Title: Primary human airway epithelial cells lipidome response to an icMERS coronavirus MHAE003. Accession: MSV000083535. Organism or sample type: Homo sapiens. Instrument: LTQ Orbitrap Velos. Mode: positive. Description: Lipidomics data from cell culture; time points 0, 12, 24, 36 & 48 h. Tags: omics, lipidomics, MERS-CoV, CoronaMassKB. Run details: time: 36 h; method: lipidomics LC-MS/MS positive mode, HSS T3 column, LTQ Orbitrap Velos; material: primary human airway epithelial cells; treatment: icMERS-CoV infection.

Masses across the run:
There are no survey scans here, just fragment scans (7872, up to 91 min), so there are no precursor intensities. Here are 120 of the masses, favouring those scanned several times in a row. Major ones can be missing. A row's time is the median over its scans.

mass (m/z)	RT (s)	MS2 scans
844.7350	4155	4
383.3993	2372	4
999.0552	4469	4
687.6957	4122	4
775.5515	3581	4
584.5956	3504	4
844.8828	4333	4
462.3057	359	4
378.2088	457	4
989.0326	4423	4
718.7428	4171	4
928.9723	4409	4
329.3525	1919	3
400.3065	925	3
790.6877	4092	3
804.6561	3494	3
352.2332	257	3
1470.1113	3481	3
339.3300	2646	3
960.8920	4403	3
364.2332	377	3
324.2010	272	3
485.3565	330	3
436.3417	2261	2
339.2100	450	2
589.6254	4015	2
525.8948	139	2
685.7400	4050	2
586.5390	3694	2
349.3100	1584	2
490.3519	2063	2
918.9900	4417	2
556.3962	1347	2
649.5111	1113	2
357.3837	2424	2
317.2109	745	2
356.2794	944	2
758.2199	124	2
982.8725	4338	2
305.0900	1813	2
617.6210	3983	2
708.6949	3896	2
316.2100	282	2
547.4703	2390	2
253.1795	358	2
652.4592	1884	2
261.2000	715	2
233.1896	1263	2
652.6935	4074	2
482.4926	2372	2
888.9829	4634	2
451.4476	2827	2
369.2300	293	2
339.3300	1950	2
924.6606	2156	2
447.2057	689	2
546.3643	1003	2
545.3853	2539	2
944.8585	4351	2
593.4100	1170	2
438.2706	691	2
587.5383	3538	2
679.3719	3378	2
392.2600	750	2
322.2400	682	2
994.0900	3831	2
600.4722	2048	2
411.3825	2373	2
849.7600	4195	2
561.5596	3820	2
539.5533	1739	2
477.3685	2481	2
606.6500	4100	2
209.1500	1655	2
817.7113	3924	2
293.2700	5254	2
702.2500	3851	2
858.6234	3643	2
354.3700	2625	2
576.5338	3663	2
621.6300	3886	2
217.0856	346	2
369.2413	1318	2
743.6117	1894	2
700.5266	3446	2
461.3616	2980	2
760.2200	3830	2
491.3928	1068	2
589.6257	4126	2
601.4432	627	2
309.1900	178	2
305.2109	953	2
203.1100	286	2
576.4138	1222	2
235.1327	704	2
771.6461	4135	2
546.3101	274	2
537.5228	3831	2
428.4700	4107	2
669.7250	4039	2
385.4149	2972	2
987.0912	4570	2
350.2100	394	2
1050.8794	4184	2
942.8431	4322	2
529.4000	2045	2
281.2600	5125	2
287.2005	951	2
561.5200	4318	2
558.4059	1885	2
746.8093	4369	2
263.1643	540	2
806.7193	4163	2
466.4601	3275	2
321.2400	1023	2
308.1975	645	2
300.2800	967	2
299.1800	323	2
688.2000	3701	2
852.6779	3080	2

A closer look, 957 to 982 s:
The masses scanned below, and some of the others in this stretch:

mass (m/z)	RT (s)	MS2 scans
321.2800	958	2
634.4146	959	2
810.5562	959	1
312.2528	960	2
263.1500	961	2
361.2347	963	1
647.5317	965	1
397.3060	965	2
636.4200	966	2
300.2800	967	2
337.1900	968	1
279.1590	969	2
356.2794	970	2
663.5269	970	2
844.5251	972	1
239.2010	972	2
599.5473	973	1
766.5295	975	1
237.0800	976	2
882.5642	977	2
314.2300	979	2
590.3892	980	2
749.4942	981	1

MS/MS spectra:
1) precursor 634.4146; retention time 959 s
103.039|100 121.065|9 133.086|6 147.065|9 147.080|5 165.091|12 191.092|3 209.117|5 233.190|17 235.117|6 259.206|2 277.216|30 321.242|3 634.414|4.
C32H60NO11+; most likely C32H56O11 as [M+NH4]+. No structure assigned. Estimated probability 0.92.
Peak assignments: 103.039 C4H7O3+; 121.065 C8H9O+; 133.086 C6H13O3+; 147.065 C6H11O4+; 147.080 C10H11O+; 165.091 C10H13O2+; 209.117 C12H17O3+; 233.190 C16H25O+; 235.117 C10H19O6+; 277.216 C18H29O2+; 634.414 C32H60NO11+ precursor
Chance of each structure for C32H56O11 [M+NH4]+: 16% CC(C)(C)CC(C)(C)c1ccc(OCCOCCOCCOCCOCCOCCOCCOCCOCC(=O)O)cc1 (in silico); 7% CCCCCCCCc1ccc(OCCOCCOCCOCCOCCOCCOCCOCCOCC(=O)O)cc1; 4% CCCCCCCCc1ccccc1OCCOCCOCCOCCOCCOCCOCCOCCOCC(=O)O; 73% not listed

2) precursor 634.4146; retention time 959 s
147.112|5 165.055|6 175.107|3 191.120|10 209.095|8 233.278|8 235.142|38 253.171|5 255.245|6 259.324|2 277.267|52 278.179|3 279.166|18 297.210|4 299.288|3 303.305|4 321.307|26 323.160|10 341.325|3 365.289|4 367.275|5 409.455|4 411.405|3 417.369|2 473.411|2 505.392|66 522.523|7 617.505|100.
The ion is C32H60NO11+. This scan alone may not settle the call. Some main peaks are unassigned, so the spectrum may be mixed.

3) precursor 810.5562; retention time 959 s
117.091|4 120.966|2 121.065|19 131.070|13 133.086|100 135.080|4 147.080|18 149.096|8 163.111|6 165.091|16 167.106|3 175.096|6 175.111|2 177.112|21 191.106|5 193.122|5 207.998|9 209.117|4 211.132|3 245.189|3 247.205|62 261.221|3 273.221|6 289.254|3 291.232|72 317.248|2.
Tentatively CCCCCCCCCc1ccc(OCCOCCOCCOCCOCCOCCOCCOCCOCCOCCOCCOCCOCCO)cc1 or a related isomer (C41H76O14, [M+NH4]+). Estimated probability 0.53. Class: Phenol ethers.
Peak assignments: 117.091 C6H13O2+; 121.065 C8H9O+; 131.070 C6H11O3+; 133.086 C6H13O3+; 135.080 C9H11O+; 147.080 C10H11O+; 149.096 C10H13O+; 163.111 C11H15O+; 165.091 C10H13O2+; 175.096 C8H15O4+; 177.112 C8H17O4+; 191.106 C12H15O2+; 193.122 C12H17O2+; 209.117 C12H17O3+; 247.205 C17H27O+; 273.221 C19H29O+; 291.232 C19H31O2+
Chance of each structure for C41H76O14 [M+NH4]+: 38% CCCCCCCCCc1ccc(OCCOCCOCCOCCOCCOCCOCCOCCOCCOCCOCCOCCOCCO)cc1; 6% CCC(C)CCC(CC)c1ccc(OCCOCCOCCOCCOCCOCCOCCOCCOCCOCCOCCOCCOCCO)cc1; 5% CCCCCCC(C)(C)c1ccc(OCCOCCOCCOCCOCCOCCOCCOCCOCCOCCOCCOCCOCCO)cc1; 4% CCCCCC(C)(CC)c1ccc(OCCOCCOCCOCCOCCOCCOCCOCCOCCOCCOCCOCCOCCO)cc1; 47% not listed

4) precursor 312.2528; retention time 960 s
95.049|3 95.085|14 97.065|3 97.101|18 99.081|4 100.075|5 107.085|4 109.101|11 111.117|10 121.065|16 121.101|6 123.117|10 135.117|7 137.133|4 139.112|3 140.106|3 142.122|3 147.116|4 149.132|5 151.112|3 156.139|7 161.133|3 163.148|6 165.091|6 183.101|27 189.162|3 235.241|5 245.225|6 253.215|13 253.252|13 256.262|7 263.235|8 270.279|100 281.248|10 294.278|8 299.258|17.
Ion formula probably C18H34NO3+. This scan alone may not settle the call. Estimated probability 0.52.
Peak assignments: 95.085 C7H11+; 97.101 C7H13+; 99.081 C6H11O+; 100.075 C5H10NO+; 109.101 C8H13+; 111.117 C8H15+; 121.065 C8H9O+; 121.101 C9H13+; 123.117 C9H15+; 135.117 C10H15+; 149.132 C11H17+; 156.139 C9H18NO+; 163.148 C12H19+; 165.091 C10H13O2+; 183.101 C10H15O3+; 235.241 C17H31+ (CH3NO3 lost); 253.215 C16H29O2+ (C2H5NO lost); 253.252 C17H33O+ (CHNO2 lost); 256.262 C16H34NO+ (C2O2 lost)

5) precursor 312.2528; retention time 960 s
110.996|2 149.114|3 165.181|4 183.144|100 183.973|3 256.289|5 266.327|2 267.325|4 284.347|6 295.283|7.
Ion formula probably C18H34NO3+. This scan alone may not settle the call. Some main peaks are unassigned, so the spectrum may be mixed.

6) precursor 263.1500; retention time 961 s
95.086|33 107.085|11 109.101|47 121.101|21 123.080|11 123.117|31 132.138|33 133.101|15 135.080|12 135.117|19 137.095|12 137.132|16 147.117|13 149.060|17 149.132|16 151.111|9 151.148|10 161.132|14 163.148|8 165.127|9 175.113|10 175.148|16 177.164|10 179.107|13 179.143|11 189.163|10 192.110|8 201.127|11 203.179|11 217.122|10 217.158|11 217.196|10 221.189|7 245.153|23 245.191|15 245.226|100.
Ion formula probably C12H23O6+. This spectrum alone may not be enough to confirm it. Estimated probability 0.59.
Peak assignments: 95.086 C7H11+; 107.085 C8H11+; 109.101 C8H13+; 121.101 C9H13+; 123.080 C8H11O+; 123.117 C9H15+; 133.101 C10H13+; 135.080 C9H11O+; 135.117 C10H15+; 137.095 C9H13O+; 137.132 C10H17+; 147.117 C11H15+; 149.060 C9H9O2+; 149.132 C11H17+; 151.111 C10H15O+; 151.148 C11H19+; 165.127 C11H17O+; 179.107 C11H15O2+

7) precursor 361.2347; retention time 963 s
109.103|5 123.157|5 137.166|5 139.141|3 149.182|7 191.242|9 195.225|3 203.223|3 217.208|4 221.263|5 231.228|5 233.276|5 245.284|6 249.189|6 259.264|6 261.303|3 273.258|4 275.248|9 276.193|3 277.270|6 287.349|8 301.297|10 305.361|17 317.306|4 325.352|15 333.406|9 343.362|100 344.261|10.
Ion formula probably C20H34NaO4+. This ion alone may not settle the call.

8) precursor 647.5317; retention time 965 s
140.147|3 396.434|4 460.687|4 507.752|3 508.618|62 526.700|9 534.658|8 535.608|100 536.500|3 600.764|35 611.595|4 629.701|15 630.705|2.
Reads as inorganic or metal-containing ion. This scan alone may not settle the call. Estimated probability 0.77.

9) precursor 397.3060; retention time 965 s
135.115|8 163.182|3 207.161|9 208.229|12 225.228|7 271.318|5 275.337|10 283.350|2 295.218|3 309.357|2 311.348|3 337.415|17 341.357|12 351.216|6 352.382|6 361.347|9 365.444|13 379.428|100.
Ion formula probably C22H41N2O4+. This ion alone may not settle the call. Some main peaks are unassigned, so the spectrum may be mixed.

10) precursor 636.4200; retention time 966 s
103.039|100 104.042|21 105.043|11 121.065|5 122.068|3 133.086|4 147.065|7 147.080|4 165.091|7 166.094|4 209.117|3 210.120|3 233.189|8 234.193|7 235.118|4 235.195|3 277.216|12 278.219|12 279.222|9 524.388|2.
Ion formula probably C32H60NO11+. What was isolated is the M+2 isotope of that ion. Estimated probability 0.58.

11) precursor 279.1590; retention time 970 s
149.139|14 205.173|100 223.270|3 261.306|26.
The ion is C16H23O4+. This scan alone may not settle the call. Some main peaks are unassigned, so the spectrum may be mixed.

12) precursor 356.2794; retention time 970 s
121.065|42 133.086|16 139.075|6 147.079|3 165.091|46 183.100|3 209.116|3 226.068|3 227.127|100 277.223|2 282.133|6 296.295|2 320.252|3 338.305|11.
[M+NH4]+ of C20H34O4; best candidate, uncertain: CC(C)(C)CC(C)(C)c1ccc(OCCOCCOCCO)cc1. Estimated probability 0.64. Class: Benzene and substituted derivatives.
Peak assignments: 121.065 C8H9O+; 139.075 C8H11O2+; 165.091 C10H13O2+; 227.127 C12H19O4+
Chance of each structure for C20H34O4 [M+NH4]+: 64% CC(C)(C)CC(C)(C)c1ccc(OCCOCCOCCO)cc1; 6% CCCCCC(C)(C)c1ccc(OCCOCCOCCO)cc1; 30% not listed

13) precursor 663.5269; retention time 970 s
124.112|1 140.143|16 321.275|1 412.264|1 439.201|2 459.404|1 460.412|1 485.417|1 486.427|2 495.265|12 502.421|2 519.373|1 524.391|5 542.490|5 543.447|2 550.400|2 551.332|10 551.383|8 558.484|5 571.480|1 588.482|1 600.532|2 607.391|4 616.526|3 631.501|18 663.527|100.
Precursor loses CH4O to 631.501. Fragments with one fitting formula: 140.143 C9H18N+. No formula scored well. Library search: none.

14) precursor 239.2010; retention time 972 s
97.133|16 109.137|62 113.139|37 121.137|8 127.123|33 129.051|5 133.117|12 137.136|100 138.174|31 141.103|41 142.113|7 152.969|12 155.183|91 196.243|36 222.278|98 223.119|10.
Ion formula probably C15H27O2+. This scan alone may not settle the call. Some main peaks are unassigned, so the spectrum may be mixed.

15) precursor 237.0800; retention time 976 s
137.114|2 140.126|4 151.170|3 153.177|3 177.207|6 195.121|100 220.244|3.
Ion formula probably C10H13N4OS+. This scan alone may not settle the call. Some main peaks are unassigned, so the spectrum may be mixed.

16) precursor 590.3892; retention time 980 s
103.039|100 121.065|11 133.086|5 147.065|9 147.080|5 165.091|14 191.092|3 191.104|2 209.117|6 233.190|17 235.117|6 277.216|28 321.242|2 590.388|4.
C30H56NO10+; most likely C30H52O10 as [M+NH4]+. No structure assigned. Estimated probability 0.98. Class: Benzene and substituted derivatives.
Peak assignments: 103.039 C4H7O3+; 121.065 C8H9O+; 133.086 C6H13O3+; 147.065 C6H11O4+; 147.080 C10H11O+; 165.091 C10H13O2+; 209.117 C12H17O3+; 233.190 C16H25O+; 235.117 C10H19O6+; 277.216 C18H29O2+; 590.388 C30H56NO10+ precursor
Chance of each structure for C30H52O10 [M+NH4]+: 20% CC(C)(C)CC(C)(C)c1ccc(OCCOCCOCCOCCOCCOCCOCCOCC(=O)O)cc1 (in silico); 8% CCCCCCCCc1ccc(OCCOCCOCCOCCOCCOCCOCCOCC(=O)O)cc1; 72% not listed

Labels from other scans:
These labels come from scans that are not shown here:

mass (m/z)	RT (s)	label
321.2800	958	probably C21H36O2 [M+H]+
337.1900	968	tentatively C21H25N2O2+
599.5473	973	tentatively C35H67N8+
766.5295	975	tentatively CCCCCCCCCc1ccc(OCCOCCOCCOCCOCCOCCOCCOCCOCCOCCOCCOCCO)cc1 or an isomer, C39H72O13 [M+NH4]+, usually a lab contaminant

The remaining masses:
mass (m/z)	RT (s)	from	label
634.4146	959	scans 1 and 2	probably C32H56O11 [M+NH4]+, in a PEG-type series, so probably a contaminant
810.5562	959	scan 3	tentatively CCCCCCCCCc1ccc(OCCOCCOCCOCCOCCOCCOCCOCCOCCOCCOCCOCCOCCO)cc1 or an isomer, C41H76O14 [M+NH4]+, usually a lab contaminant
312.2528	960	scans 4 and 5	tentatively C18H34NO3+
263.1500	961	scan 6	tentatively C12H23O6+
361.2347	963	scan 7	tentatively C20H34NaO4+
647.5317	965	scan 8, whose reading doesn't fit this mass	unknown
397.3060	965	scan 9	tentatively C22H41N2O4+ (the spectrum may be mixed)
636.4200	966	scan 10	perhaps an isotope peak of C32H60NO11+
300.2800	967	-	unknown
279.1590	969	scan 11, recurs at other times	probably C16H23O4+ (the spectrum may be mixed) (perhaps background, or a peak's tail)
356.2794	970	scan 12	tentatively CC(C)(C)CC(C)(C)c1ccc(OCCOCCOCCO)cc1, C20H34O4 [M+NH4]+, usually a lab contaminant
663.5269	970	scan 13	unknown
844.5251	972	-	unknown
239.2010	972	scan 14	tentatively C15H27O2+ (the spectrum may be mixed)
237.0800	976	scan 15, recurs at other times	tentatively C10H13N4OS+ (the spectrum may be mixed) (perhaps background, or a peak's tail)
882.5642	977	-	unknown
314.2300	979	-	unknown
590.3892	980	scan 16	probably C30H52O10 [M+NH4]+, in a PEG-type series, so probably a contaminant
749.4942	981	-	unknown